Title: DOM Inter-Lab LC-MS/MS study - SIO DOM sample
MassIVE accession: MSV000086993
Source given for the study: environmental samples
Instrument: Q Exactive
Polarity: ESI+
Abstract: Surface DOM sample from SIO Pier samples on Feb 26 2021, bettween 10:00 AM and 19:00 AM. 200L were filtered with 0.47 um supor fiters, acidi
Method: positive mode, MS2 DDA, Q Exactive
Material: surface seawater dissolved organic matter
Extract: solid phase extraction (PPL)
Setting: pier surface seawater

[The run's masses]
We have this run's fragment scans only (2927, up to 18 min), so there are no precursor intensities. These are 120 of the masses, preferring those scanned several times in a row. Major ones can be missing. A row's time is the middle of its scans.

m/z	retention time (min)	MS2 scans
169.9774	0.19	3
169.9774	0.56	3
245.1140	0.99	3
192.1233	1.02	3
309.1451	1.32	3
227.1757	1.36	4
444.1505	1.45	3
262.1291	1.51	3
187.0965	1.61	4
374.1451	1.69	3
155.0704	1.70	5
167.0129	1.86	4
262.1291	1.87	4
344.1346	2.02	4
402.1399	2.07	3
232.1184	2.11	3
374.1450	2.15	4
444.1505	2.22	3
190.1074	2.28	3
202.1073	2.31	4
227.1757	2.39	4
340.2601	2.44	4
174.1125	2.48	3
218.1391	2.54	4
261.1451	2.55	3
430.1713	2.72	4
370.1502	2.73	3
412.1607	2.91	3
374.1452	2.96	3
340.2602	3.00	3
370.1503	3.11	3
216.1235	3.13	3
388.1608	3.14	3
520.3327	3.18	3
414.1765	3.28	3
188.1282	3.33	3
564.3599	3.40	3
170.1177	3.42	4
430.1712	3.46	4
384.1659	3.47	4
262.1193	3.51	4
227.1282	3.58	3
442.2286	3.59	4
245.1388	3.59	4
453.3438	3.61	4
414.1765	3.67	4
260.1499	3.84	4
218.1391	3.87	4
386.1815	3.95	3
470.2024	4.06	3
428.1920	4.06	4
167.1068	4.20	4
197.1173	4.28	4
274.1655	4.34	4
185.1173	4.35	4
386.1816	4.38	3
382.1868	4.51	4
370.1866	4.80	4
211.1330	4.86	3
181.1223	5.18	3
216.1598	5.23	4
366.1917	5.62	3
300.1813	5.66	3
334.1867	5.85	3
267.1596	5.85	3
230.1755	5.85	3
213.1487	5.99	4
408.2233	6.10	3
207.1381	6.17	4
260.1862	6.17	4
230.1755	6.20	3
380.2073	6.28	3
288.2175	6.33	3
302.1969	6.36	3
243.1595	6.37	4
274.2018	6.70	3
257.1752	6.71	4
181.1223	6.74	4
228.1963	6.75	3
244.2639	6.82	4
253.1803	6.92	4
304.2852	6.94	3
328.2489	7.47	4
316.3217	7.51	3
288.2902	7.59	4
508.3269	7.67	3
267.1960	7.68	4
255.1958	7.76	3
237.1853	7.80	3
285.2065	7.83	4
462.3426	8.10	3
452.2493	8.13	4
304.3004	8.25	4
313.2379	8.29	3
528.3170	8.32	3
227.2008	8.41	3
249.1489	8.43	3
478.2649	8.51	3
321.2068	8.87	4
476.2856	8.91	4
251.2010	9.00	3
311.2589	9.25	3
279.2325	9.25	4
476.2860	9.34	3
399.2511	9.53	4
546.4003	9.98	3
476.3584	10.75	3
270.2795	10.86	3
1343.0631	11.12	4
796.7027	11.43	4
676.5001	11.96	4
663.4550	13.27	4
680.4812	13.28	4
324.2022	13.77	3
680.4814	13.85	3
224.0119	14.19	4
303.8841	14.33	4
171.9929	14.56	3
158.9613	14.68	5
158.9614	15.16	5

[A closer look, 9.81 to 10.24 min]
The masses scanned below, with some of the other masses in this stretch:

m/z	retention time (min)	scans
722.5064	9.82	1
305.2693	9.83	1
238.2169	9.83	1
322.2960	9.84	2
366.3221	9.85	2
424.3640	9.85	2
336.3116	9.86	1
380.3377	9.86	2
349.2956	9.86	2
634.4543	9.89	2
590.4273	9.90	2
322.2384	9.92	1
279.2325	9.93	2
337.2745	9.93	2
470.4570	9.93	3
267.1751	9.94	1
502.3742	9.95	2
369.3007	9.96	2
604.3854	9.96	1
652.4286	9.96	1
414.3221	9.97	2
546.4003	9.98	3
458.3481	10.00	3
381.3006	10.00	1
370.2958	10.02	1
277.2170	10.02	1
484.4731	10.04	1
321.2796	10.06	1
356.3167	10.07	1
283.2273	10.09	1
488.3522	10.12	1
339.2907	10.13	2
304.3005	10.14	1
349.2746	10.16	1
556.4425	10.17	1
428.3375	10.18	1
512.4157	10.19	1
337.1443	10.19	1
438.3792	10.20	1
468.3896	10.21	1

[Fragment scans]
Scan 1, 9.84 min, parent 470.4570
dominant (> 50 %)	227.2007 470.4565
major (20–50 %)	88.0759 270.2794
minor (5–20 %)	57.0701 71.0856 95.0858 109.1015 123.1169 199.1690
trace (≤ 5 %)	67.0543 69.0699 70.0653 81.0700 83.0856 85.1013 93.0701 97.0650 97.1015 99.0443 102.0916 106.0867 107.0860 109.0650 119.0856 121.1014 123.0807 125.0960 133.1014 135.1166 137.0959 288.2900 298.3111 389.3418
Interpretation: The ion is C29H60NO3+.
Peak formulas, by exact mass: 57.0701 C4H9+ | 69.0699 C5H9+ | 71.0856 C5H11+ | 81.0700 C6H9+ | 83.0856 C6H11+ | 85.1013 C6H13+ | 95.0858 C7H11+ | 97.0650 C6H9O+ | 99.0443 C5H7O2+ | 107.0860 C8H11+ | 109.1015 C8H13+ | 119.0856 C9H11+ | 123.1169 C9H15+ | 135.1166 C10H15+ | 199.1690 C12H23O2+ | 227.2007 C14H27O2+ | 270.2794 C17H36NO+ | 298.3111 C19H40NO+ | 470.4565 precursor

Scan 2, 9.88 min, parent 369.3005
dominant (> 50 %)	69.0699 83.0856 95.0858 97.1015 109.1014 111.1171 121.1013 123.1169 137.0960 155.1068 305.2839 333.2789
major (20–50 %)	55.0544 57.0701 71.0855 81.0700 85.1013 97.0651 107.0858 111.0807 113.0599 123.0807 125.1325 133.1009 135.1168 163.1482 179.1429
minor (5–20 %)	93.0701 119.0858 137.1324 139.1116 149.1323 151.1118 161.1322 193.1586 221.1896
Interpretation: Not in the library, but it fragments like FA 18:2 offset by +88.0524 = +C4H8O2. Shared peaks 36, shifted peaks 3. That gives C22H40O4 ([M+H]+). The link is tentative.
Peak formulas, by exact mass: 57.0701 C4H9+ | 69.0699 C5H9+ | 71.0855 C5H11+ | 81.0700 C6H9+ | 83.0856 C6H11+ | 85.1013 C6H13+ | 93.0701 C7H9+ | 95.0858 C7H11+ | 97.0651 C6H9O+ | 97.1015 C7H13+ | 107.0858 C8H11+ | 109.1014 C8H13+ | 111.0807 C7H11O+ | 111.1171 C8H15+ | 119.0858 C9H11+ | 123.1169 C9H15+ | 125.1325 C9H17+ | 133.1009 C10H13+ | 135.1168 C10H15+ | 137.0960 C9H13O+ | 137.1324 C10H17+ | 139.1116 C9H15O+ | 149.1323 C11H17+ | 151.1118 C10H15O+ | 155.1068 C9H15O2+ | 161.1322 C12H17+ | 163.1482 C12H19+ | 179.1429 C12H19O+ | 193.1586 C13H21O+ | 333.2789 C22H37O2+ loss of 2 H2O

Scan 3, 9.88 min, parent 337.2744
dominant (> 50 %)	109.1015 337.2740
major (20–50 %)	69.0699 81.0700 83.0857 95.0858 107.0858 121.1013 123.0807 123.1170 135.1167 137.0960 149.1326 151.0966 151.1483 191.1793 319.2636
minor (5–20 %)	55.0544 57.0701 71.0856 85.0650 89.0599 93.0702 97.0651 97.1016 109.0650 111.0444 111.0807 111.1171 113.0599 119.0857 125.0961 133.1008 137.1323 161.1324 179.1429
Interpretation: C21H37O3+; most likely C21H36O3 as [M+H]+. No structure assigned.
Peak formulas, by exact mass: 55.0544 C4H7+ | 57.0701 C4H9+ | 69.0699 C5H9+ | 71.0856 C5H11+ | 81.0700 C6H9+ | 83.0857 C6H11+ | 85.0650 C5H9O+ | 93.0702 C7H9+ | 95.0858 C7H11+ | 97.0651 C6H9O+ | 97.1016 C7H13+ | 107.0858 C8H11+ | 109.0650 C7H9O+ | 109.1015 C8H13+ | 111.0444 C6H7O2+ | 111.0807 C7H11O+ | 111.1171 C8H15+ | 113.0599 C6H9O2+ | 119.0857 C9H11+ | 123.1170 C9H15+ | 125.0961 C8H13O+ | 133.1008 C10H13+ | 135.1167 C10H15+ | 137.0960 C9H13O+ | 137.1323 C10H17+ | 149.1326 C11H17+ | 151.1483 C11H19+ | 161.1324 C12H17+ | 179.1429 C12H19O+ | 191.1793 C14H23+ | 319.2636 C21H35O2+ loss of H2O | 337.2740 precursor

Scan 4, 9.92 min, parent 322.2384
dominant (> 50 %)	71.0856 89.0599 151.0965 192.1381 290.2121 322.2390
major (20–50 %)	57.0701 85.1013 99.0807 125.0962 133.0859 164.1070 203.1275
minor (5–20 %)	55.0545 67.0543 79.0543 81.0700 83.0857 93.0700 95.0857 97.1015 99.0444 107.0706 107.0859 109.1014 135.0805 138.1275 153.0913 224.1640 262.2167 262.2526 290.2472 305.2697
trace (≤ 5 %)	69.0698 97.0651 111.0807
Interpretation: C19H32NO3+; most likely C19H31NO3 as [M+H]+. No structure assigned.
Peak formulas, by exact mass: 55.0545 C4H7+ | 57.0701 C4H9+ | 67.0543 C5H7+ | 69.0698 C5H9+ | 71.0856 C5H11+ | 79.0543 C6H7+ | 81.0700 C6H9+ | 83.0857 C6H11+ | 85.1013 C6H13+ | 93.0700 C7H9+ | 95.0857 C7H11+ | 97.0651 C6H9O+ | 97.1015 C7H13+ | 99.0444 C5H7O2+ | 99.0807 C6H11O+ | 107.0706 C4H11O3+ | 107.0859 C8H11+ | 109.1014 C8H13+ | 111.0807 C7H11O+ | 125.0962 C8H13O+ | 135.0805 C9H11O+ | 138.1275 C9H16N+ | 153.0913 C9H13O2+ | 164.1070 C10H14NO+ | 192.1381 C12H18NO+ | 224.1640 C13H22NO2+ loss of C6H10O | 262.2167 C17H28NO+ loss of C2H4O2 | 290.2121 C18H28NO2+ loss of CH4O | 322.2390 precursor

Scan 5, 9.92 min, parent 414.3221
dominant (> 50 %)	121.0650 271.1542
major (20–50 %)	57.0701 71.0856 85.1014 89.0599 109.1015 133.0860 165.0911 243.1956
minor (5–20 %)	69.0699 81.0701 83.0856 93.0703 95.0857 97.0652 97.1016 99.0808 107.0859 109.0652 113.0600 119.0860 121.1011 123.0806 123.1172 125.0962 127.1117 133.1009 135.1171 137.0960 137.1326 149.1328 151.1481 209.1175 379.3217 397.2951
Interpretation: The ion is C23H44NO5+.
Peak formulas, by exact mass: 57.0701 C4H9+ | 69.0699 C5H9+ | 71.0856 C5H11+ | 81.0701 C6H9+ | 83.0856 C6H11+ | 85.1014 C6H13+ | 93.0703 C7H9+ | 95.0857 C7H11+ | 97.0652 C6H9O+ | 97.1016 C7H13+ | 99.0808 C6H11O+ | 107.0859 C8H11+ | 109.0652 C7H9O+ | 109.1015 C8H13+ | 113.0600 C6H9O2+ | 119.0860 C9H11+ | 121.0650 C8H9O+ | 123.1172 C9H15+ | 125.0962 C8H13O+ | 127.1117 C8H15O+ | 133.1009 C10H13+ | 135.1171 C10H15+ | 137.0960 C9H13O+ | 137.1326 C10H17+ | 149.1328 C11H17+ | 151.1481 C11H19+ | 165.0911 C10H13O2+ | 209.1175 C12H17O3+ | 243.1956 C14H27O3+ | 271.1542 C14H23O5+ | 397.2951 C23H41O5+ loss of NH3

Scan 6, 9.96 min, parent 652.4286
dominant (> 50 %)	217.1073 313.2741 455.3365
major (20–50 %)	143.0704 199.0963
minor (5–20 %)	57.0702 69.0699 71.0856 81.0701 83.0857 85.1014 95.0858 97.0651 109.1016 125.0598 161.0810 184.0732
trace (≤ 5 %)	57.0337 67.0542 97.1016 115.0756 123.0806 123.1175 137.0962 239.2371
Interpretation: Formula candidates: C32H62NO12+, score 0.67. The first would be C32H58O12 as [M+NH4]+. If C32H62NO12+: peaks explained: 455.3365 C26H47O6+, 313.2741 C19H37O3+, 239.2371 C16H31O+, 217.1073 C10H17O5+, 199.0963 C10H15O4+, 161.0810 C7H13O4+, 143.0704 C7H11O3+, 125.0598 C7H9O2+, 109.1016 C8H13+, 97.0651 C6H9O+, 95.0858 C7H11+, 85.1014 C6H13+, 83.0857 C6H11+, 81.0701 C6H9+, 71.0856 C5H11+, 69.0699 C5H9+, 57.0702 C4H9+. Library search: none.

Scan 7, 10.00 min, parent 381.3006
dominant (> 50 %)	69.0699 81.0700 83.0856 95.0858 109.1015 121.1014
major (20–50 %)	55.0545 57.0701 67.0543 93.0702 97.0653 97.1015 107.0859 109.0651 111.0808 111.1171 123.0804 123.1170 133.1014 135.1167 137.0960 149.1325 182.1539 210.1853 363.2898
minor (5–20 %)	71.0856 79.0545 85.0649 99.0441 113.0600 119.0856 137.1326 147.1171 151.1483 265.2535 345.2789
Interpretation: The ion is C23H41O4+.
Peak formulas, by exact mass: 55.0545 C4H7+ | 57.0701 C4H9+ | 67.0543 C5H7+ | 69.0699 C5H9+ | 71.0856 C5H11+ | 79.0545 C6H7+ | 81.0700 C6H9+ | 83.0856 C6H11+ | 85.0649 C5H9O+ | 93.0702 C7H9+ | 95.0858 C7H11+ | 97.0653 C6H9O+ | 97.1015 C7H13+ | 99.0441 C5H7O2+ | 107.0859 C8H11+ | 109.0651 C7H9O+ | 109.1015 C8H13+ | 111.0808 C7H11O+ | 111.1171 C8H15+ | 113.0600 C6H9O2+ | 119.0856 C9H11+ | 123.1170 C9H15+ | 133.1014 C10H13+ | 135.1167 C10H15+ | 137.0960 C9H13O+ | 137.1326 C10H17+ | 147.1171 C11H15+ | 149.1325 C11H17+ | 151.1483 C11H19+ | 265.2535 C18H33O+ | 345.2789 C23H37O2+ loss of 2 H2O | 363.2898 C23H39O3+ loss of H2O

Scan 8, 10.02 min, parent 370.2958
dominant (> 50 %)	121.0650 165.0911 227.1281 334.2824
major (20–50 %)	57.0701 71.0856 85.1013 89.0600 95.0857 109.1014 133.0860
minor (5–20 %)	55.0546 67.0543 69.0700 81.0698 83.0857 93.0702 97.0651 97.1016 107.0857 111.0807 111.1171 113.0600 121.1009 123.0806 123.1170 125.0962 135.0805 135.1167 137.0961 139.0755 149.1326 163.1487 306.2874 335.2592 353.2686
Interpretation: Probably MG 18:3, C21H36O4, as [M+NH4]+.
Peak formulas, by exact mass: 55.0546 C4H7+ | 57.0701 C4H9+ | 67.0543 C5H7+ | 69.0700 C5H9+ | 71.0856 C5H11+ | 81.0698 C6H9+ | 83.0857 C6H11+ | 85.1013 C6H13+ | 93.0702 C7H9+ | 95.0857 C7H11+ | 97.0651 C6H9O+ | 97.1016 C7H13+ | 107.0857 C8H11+ | 109.1014 C8H13+ | 111.0807 C7H11O+ | 111.1171 C8H15+ | 113.0600 C6H9O2+ | 121.0650 C8H9O+ | 123.1170 C9H15+ | 125.0962 C8H13O+ | 135.0805 C9H11O+ | 135.1167 C10H15+ | 137.0961 C9H13O+ | 139.0755 C8H11O2+ | 149.1326 C11H17+ | 163.1487 C12H19+ | 165.0911 C10H13O2+ | 227.1281 C12H19O4+ | 335.2592 C21H35O3+ loss of H2O + NH3 | 353.2686 C21H37O4+ loss of NH3

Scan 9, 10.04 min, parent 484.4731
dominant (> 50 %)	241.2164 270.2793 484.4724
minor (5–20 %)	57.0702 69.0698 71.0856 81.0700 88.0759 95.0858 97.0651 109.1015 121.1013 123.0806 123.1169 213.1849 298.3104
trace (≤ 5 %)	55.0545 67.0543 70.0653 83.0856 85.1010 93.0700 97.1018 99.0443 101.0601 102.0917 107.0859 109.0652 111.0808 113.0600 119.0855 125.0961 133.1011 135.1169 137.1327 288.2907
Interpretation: The ion is C30H62NO3+.
Peak formulas, by exact mass: 55.0545 C4H7+ | 57.0702 C4H9+ | 67.0543 C5H7+ | 69.0698 C5H9+ | 70.0653 C4H8N+ | 71.0856 C5H11+ | 81.0700 C6H9+ | 83.0856 C6H11+ | 85.1010 C6H13+ | 88.0759 C4H10NO+ | 93.0700 C7H9+ | 95.0858 C7H11+ | 97.0651 C6H9O+ | 97.1018 C7H13+ | 99.0443 C5H7O2+ | 101.0601 C5H9O2+ | 102.0917 C5H12NO+ | 107.0859 C8H11+ | 109.0652 C7H9O+ | 109.1015 C8H13+ | 111.0808 C7H11O+ | 113.0600 C6H9O2+ | 119.0855 C9H11+ | 123.1169 C9H15+ | 125.0961 C8H13O+ | 133.1011 C10H13+ | 135.1169 C10H15+ | 137.1327 C10H17+ | 213.1849 C13H25O2+ | 241.2164 C15H29O2+ | 270.2793 C17H36NO+ | 288.2907 C17H38NO2+ | 298.3104 C19H40NO+ | 484.4724 precursor

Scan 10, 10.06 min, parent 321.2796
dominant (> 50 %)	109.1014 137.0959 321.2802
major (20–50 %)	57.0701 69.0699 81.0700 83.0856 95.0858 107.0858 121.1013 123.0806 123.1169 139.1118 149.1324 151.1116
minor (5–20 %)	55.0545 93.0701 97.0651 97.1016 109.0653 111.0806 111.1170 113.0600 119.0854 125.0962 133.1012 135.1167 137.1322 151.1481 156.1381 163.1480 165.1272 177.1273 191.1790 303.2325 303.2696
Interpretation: The ion is C21H37O2+.
Peak formulas, by exact mass: 55.0545 C4H7+ | 57.0701 C4H9+ | 69.0699 C5H9+ | 81.0700 C6H9+ | 83.0856 C6H11+ | 93.0701 C7H9+ | 95.0858 C7H11+ | 97.0651 C6H9O+ | 97.1016 C7H13+ | 107.0858 C8H11+ | 109.0653 C7H9O+ | 109.1014 C8H13+ | 111.0806 C7H11O+ | 111.1170 C8H15+ | 113.0600 C6H9O2+ | 119.0854 C9H11+ | 123.1169 C9H15+ | 125.0962 C8H13O+ | 133.1012 C10H13+ | 135.1167 C10H15+ | 137.0959 C9H13O+ | 137.1322 C10H17+ | 139.1118 C9H15O+ | 149.1324 C11H17+ | 151.1116 C10H15O+ | 151.1481 C11H19+ | 163.1480 C12H19+ | 165.1272 C11H17O+ | 177.1273 C12H17O+ | 191.1790 C14H23+ | 303.2696 C21H35O+ loss of H2O | 321.2802 precursor

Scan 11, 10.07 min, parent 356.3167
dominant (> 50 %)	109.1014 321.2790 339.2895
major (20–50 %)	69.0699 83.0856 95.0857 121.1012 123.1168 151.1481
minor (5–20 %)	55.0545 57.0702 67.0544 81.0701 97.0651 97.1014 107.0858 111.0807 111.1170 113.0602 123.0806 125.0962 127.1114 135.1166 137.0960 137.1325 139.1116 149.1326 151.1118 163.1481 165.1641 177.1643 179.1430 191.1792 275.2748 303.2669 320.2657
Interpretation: C21H42NO3+; most likely C21H38O3 as [M+NH4]+. No structure assigned.
Peak formulas, by exact mass: 55.0545 C4H7+ | 57.0702 C4H9+ | 67.0544 C5H7+ | 69.0699 C5H9+ | 81.0701 C6H9+ | 83.0856 C6H11+ | 95.0857 C7H11+ | 97.0651 C6H9O+ | 97.1014 C7H13+ | 107.0858 C8H11+ | 109.1014 C8H13+ | 111.0807 C7H11O+ | 111.1170 C8H15+ | 113.0602 C6H9O2+ | 123.1168 C9H15+ | 125.0962 C8H13O+ | 127.1114 C8H15O+ | 135.1166 C10H15+ | 137.0960 C9H13O+ | 137.1325 C10H17+ | 139.1116 C9H15O+ | 149.1326 C11H17+ | 151.1118 C10H15O+ | 151.1481 C11H19+ | 163.1481 C12H19+ | 165.1641 C12H21+ | 177.1643 C13H21+ | 179.1430 C12H19O+ | 191.1792 C14H23+ | 275.2748 C20H35+ | 321.2790 C21H37O2+ loss of H2O + NH3 | 339.2895 C21H39O3+ loss of NH3

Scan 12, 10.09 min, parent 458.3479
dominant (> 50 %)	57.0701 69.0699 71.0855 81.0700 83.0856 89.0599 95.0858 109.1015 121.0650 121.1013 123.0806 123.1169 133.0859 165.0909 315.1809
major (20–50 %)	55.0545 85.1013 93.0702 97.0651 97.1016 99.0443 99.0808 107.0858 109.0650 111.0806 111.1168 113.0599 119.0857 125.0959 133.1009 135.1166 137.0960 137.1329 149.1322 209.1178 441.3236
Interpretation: Ion formula probably C25H48NO6+.
Peak formulas, by exact mass: 55.0545 C4H7+ | 57.0701 C4H9+ | 69.0699 C5H9+ | 71.0855 C5H11+ | 81.0700 C6H9+ | 83.0856 C6H11+ | 85.1013 C6H13+ | 93.0702 C7H9+ | 95.0858 C7H11+ | 97.0651 C6H9O+ | 97.1016 C7H13+ | 99.0443 C5H7O2+ | 99.0808 C6H11O+ | 107.0858 C8H11+ | 109.0650 C7H9O+ | 109.1015 C8H13+ | 111.0806 C7H11O+ | 111.1168 C8H15+ | 113.0599 C6H9O2+ | 119.0857 C9H11+ | 121.0650 C8H9O+ | 123.1169 C9H15+ | 125.0959 C8H13O+ | 133.1009 C10H13+ | 135.1166 C10H15+ | 137.0960 C9H13O+ | 137.1329 C10H17+ | 149.1322 C11H17+ | 165.0909 C10H13O2+ | 209.1178 C12H17O3+ | 315.1809 C16H27O6+

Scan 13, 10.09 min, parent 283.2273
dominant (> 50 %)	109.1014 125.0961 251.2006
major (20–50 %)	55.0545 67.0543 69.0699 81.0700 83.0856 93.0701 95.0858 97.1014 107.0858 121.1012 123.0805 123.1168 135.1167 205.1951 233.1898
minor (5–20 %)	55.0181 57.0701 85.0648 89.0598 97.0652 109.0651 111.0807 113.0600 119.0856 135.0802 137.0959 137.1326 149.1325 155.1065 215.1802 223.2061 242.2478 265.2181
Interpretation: The ion is C17H31O3+.
Peak formulas, by exact mass: 55.0181 C3H3O+ | 55.0545 C4H7+ | 57.0701 C4H9+ | 67.0543 C5H7+ | 69.0699 C5H9+ | 81.0700 C6H9+ | 83.0856 C6H11+ | 85.0648 C5H9O+ | 93.0701 C7H9+ | 95.0858 C7H11+ | 97.0652 C6H9O+ | 97.1014 C7H13+ | 107.0858 C8H11+ | 109.0651 C7H9O+ | 109.1014 C8H13+ | 111.0807 C7H11O+ | 113.0600 C6H9O2+ | 119.0856 C9H11+ | 123.1168 C9H15+ | 125.0961 C8H13O+ | 135.0802 C9H11O+ | 135.1167 C10H15+ | 137.0959 C9H13O+ | 137.1326 C10H17+ | 149.1325 C11H17+ | 155.1065 C9H15O2+ | 205.1951 C15H25+ loss of C2H6O3 | 215.1802 C16H23+ | 223.2061 C15H27O+ loss of C2H4O2 | 233.1898 C16H25O+ | 251.2006 C16H27O2+ loss of CH4O

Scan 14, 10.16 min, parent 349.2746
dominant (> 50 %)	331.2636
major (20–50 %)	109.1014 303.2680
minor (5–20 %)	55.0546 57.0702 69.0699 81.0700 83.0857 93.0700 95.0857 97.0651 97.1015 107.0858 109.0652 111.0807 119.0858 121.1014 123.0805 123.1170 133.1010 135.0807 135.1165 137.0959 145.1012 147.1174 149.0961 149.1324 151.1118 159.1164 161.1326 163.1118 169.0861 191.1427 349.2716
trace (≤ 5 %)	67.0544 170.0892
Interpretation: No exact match. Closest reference: FA 18:2;O3 ([M+H-2H2O]+ 293.2111), shifted by +56.0626 (+C4H8). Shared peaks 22, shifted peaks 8. That gives C22H37O3+. The scaffold is a hypothesis.
Peak formulas, by exact mass: 55.0546 C4H7+ | 67.0544 C5H7+ | 69.0699 C5H9+ | 81.0700 C6H9+ | 83.0857 C6H11+ | 93.0700 C7H9+ | 95.0857 C7H11+ | 97.0651 C6H9O+ | 97.1015 C7H13+ | 107.0858 C8H11+ | 109.0652 C7H9O+ | 109.1014 C8H13+ | 111.0807 C7H11O+ | 119.0858 C9H11+ | 123.1170 C9H15+ | 133.1010 C10H13+ | 135.0807 C9H11O+ | 135.1165 C10H15+ | 137.0959 C9H13O+ | 145.1012 C11H13+ | 147.1174 C11H15+ | 149.0961 C10H13O+ | 149.1324 C11H17+ | 151.1118 C10H15O+ | 159.1164 C12H15+ | 161.1326 C12H17+ | 163.1118 C11H15O+ | 191.1427 C13H19O+ | 303.2680 C21H35O+ loss of CH2O2 | 331.2636 C22H35O2+ loss of H2O | 349.2716 precursor

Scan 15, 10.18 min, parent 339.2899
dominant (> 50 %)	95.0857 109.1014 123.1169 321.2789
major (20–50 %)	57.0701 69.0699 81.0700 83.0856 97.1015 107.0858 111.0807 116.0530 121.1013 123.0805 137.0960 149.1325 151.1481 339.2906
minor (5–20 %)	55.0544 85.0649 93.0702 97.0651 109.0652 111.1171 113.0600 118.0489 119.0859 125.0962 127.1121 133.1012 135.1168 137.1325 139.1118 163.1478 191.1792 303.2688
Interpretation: Elutes with scan 11, and the two masses fit one molecule, C21H38O3, as [M+NH4]+ there and [M+H]+ here. So this ion is probably C21H39O3+.
Peak formulas, by exact mass: 55.0544 C4H7+ | 57.0701 C4H9+ | 69.0699 C5H9+ | 81.0700 C6H9+ | 83.0856 C6H11+ | 85.0649 C5H9O+ | 93.0702 C7H9+ | 95.0857 C7H11+ | 97.0651 C6H9O+ | 97.1015 C7H13+ | 107.0858 C8H11+ | 109.1014 C8H13+ | 111.0807 C7H11O+ | 111.1171 C8H15+ | 119.0859 C9H11+ | 123.1169 C9H15+ | 125.0962 C8H13O+ | 127.1121 C8H15O+ | 133.1012 C10H13+ | 135.1168 C10H15+ | 137.0960 C9H13O+ | 137.1325 C10H17+ | 139.1118 C9H15O+ | 149.1325 C11H17+ | 151.1481 C11H19+ | 163.1478 C12H19+ | 191.1792 C14H23+ | 303.2688 C21H35O+ loss of 2 H2O | 321.2789 C21H37O2+ loss of H2O | 339.2906 precursor

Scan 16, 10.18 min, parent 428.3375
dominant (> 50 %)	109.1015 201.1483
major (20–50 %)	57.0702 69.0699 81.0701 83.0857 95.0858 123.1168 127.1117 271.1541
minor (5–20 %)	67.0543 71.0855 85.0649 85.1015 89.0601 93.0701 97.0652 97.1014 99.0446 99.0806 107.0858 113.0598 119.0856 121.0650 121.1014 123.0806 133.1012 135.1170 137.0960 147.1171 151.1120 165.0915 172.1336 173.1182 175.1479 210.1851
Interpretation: The ion is C24H46NO5+.
Peak formulas, by exact mass: 57.0702 C4H9+ | 67.0543 C5H7+ | 69.0699 C5H9+ | 71.0855 C5H11+ | 81.0701 C6H9+ | 83.0857 C6H11+ | 85.0649 C5H9O+ | 85.1015 C6H13+ | 93.0701 C7H9+ | 95.0858 C7H11+ | 97.0652 C6H9O+ | 97.1014 C7H13+ | 99.0446 C5H7O2+ | 99.0806 C6H11O+ | 107.0858 C8H11+ | 109.1015 C8H13+ | 113.0598 C6H9O2+ | 119.0856 C9H11+ | 121.0650 C8H9O+ | 123.1168 C9H15+ | 127.1117 C8H15O+ | 133.1012 C10H13+ | 135.1170 C10H15+ | 137.0960 C9H13O+ | 147.1171 C11H15+ | 151.1120 C10H15O+ | 165.0915 C10H13O2+ | 172.1336 C9H18NO2+ | 173.1182 C9H17O3+ | 175.1479 C13H19+ | 201.1483 C11H21O3+ | 210.1851 C13H24NO+ | 271.1541 C14H23O5+

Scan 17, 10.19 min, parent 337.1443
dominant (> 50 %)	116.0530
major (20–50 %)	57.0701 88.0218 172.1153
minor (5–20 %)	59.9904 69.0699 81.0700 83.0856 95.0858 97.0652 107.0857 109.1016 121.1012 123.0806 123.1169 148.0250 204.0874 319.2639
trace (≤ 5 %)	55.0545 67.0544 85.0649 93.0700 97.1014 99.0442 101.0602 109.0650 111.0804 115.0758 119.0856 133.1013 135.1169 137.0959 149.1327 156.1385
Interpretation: Fragments with one fitting formula: 123.1169 C9H15+, 109.1016 C8H13+, 107.0857 C8H11+, 97.0652 C6H9O+, 95.0858 C7H11+, 83.0856 C6H11+, 81.0700 C6H9+, 69.0699 C5H9+, 57.0701 C4H9+. No formula scored well. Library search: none.

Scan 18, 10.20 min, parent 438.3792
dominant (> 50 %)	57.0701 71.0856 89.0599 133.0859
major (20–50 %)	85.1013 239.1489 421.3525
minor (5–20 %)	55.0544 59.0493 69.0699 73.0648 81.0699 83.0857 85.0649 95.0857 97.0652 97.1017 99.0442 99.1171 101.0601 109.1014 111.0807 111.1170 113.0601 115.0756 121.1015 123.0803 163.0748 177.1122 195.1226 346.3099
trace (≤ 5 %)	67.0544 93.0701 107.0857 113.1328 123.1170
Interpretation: C23H52NO6+; most likely C23H48O6 as [M+NH4]+. No structure assigned.
Peak formulas, by exact mass: 55.0544 C4H7+ | 57.0701 C4H9+ | 59.0493 C3H7O+ | 67.0544 C5H7+ | 69.0699 C5H9+ | 71.0856 C5H11+ | 73.0648 C4H9O+ | 81.0699 C6H9+ | 83.0857 C6H11+ | 85.0649 C5H9O+ | 85.1013 C6H13+ | 93.0701 C7H9+ | 95.0857 C7H11+ | 97.0652 C6H9O+ | 97.1017 C7H13+ | 99.0442 C5H7O2+ | 99.1171 C7H15+ | 101.0601 C5H9O2+ | 107.0857 C8H11+ | 109.1014 C8H13+ | 111.0807 C7H11O+ | 111.1170 C8H15+ | 113.0601 C6H9O2+ | 113.1328 C8H17+ | 115.0756 C6H11O2+ | 123.1170 C9H15+ | 195.1226 C8H19O5+ | 239.1489 C10H23O6+ | 421.3525 C23H49O6+ loss of NH3

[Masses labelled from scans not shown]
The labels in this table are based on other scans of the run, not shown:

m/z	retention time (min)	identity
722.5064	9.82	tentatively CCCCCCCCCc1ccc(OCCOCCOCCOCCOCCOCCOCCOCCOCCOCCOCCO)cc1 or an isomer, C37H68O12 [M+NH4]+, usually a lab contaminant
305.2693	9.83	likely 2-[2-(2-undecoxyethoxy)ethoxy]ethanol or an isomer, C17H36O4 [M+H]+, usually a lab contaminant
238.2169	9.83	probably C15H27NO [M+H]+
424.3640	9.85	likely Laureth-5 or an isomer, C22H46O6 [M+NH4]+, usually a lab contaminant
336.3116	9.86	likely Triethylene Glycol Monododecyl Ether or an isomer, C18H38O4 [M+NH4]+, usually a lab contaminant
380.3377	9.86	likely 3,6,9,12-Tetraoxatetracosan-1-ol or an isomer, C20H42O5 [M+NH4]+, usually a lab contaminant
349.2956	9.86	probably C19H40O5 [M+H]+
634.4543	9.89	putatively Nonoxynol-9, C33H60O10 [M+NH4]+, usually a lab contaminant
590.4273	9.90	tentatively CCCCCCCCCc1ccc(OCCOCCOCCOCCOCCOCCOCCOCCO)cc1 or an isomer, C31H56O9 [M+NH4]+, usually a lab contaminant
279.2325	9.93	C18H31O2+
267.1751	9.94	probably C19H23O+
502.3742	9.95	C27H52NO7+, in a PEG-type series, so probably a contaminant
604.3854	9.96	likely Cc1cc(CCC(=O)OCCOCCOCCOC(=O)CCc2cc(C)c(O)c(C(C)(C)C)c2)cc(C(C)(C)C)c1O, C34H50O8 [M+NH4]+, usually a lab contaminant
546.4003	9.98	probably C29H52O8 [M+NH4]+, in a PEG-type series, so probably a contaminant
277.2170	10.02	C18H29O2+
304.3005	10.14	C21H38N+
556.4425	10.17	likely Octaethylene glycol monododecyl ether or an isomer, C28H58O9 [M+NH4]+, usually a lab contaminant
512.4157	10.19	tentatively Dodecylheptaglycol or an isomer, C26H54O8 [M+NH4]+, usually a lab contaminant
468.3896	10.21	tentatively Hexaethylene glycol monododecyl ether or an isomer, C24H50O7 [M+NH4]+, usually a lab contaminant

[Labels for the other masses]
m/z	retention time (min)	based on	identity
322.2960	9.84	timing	probably [M+NH4]+ of the molecule that gives 305.2693 (likely 2-[2-(2-undecoxyethoxy)ethoxy]ethanol or an isomer), usually a lab contaminant
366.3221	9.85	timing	probably [M+NH4]+ of the molecule that gives 349.2956 (C19H40O5)
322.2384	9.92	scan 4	probably C19H31NO3 [M+H]+
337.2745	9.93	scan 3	probably C21H36O3 [M+H]+
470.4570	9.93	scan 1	C29H60NO3+
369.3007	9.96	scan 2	probably C22H40O4 [M+H]+
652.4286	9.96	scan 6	unknown
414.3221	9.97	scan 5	C23H44NO5+, in a PEG-type series, so probably a contaminant
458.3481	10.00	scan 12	tentatively C25H48NO6+, in a PEG-type series, so probably a contaminant
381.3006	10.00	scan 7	C23H41O4+
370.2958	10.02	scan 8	likely MG 18:3, C21H36O4 [M+NH4]+, though it lies in a PEG-type series
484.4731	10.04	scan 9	C30H62NO3+
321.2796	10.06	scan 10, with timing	probably [M+H-H2O]+ of the molecule that gives 356.3167 (C21H38O3)
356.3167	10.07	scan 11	probably C21H38O3 [M+NH4]+
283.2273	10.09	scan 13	C17H31O3+
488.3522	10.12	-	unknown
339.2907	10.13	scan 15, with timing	probably [M+H]+ of the molecule that gives 356.3167 (C21H38O3)
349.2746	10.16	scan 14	C22H37O3+
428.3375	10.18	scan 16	C24H46NO5+
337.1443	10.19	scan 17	unknown
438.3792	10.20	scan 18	probably C23H48O6 [M+NH4]+

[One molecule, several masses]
- At 9.83 min, 2 masses probably come from one molecule, likely 2-[2-(2-undecoxyethoxy)ethoxy]ethanol or an isomer (C17H36O4), usually a lab contaminant: 305.2693 [M+H]+ and 322.2960 [M+NH4]+.
- At 9.86 min, 2 masses probably come from one molecule, C19H40O5: 349.2956 [M+H]+ and 366.3221 [M+NH4]+.
- At 10.07 min, 3 masses probably come from one molecule, C21H38O3: 356.3167 [M+NH4]+, 339.2907 [M+H]+ and 321.2796 [M+H-H2O]+.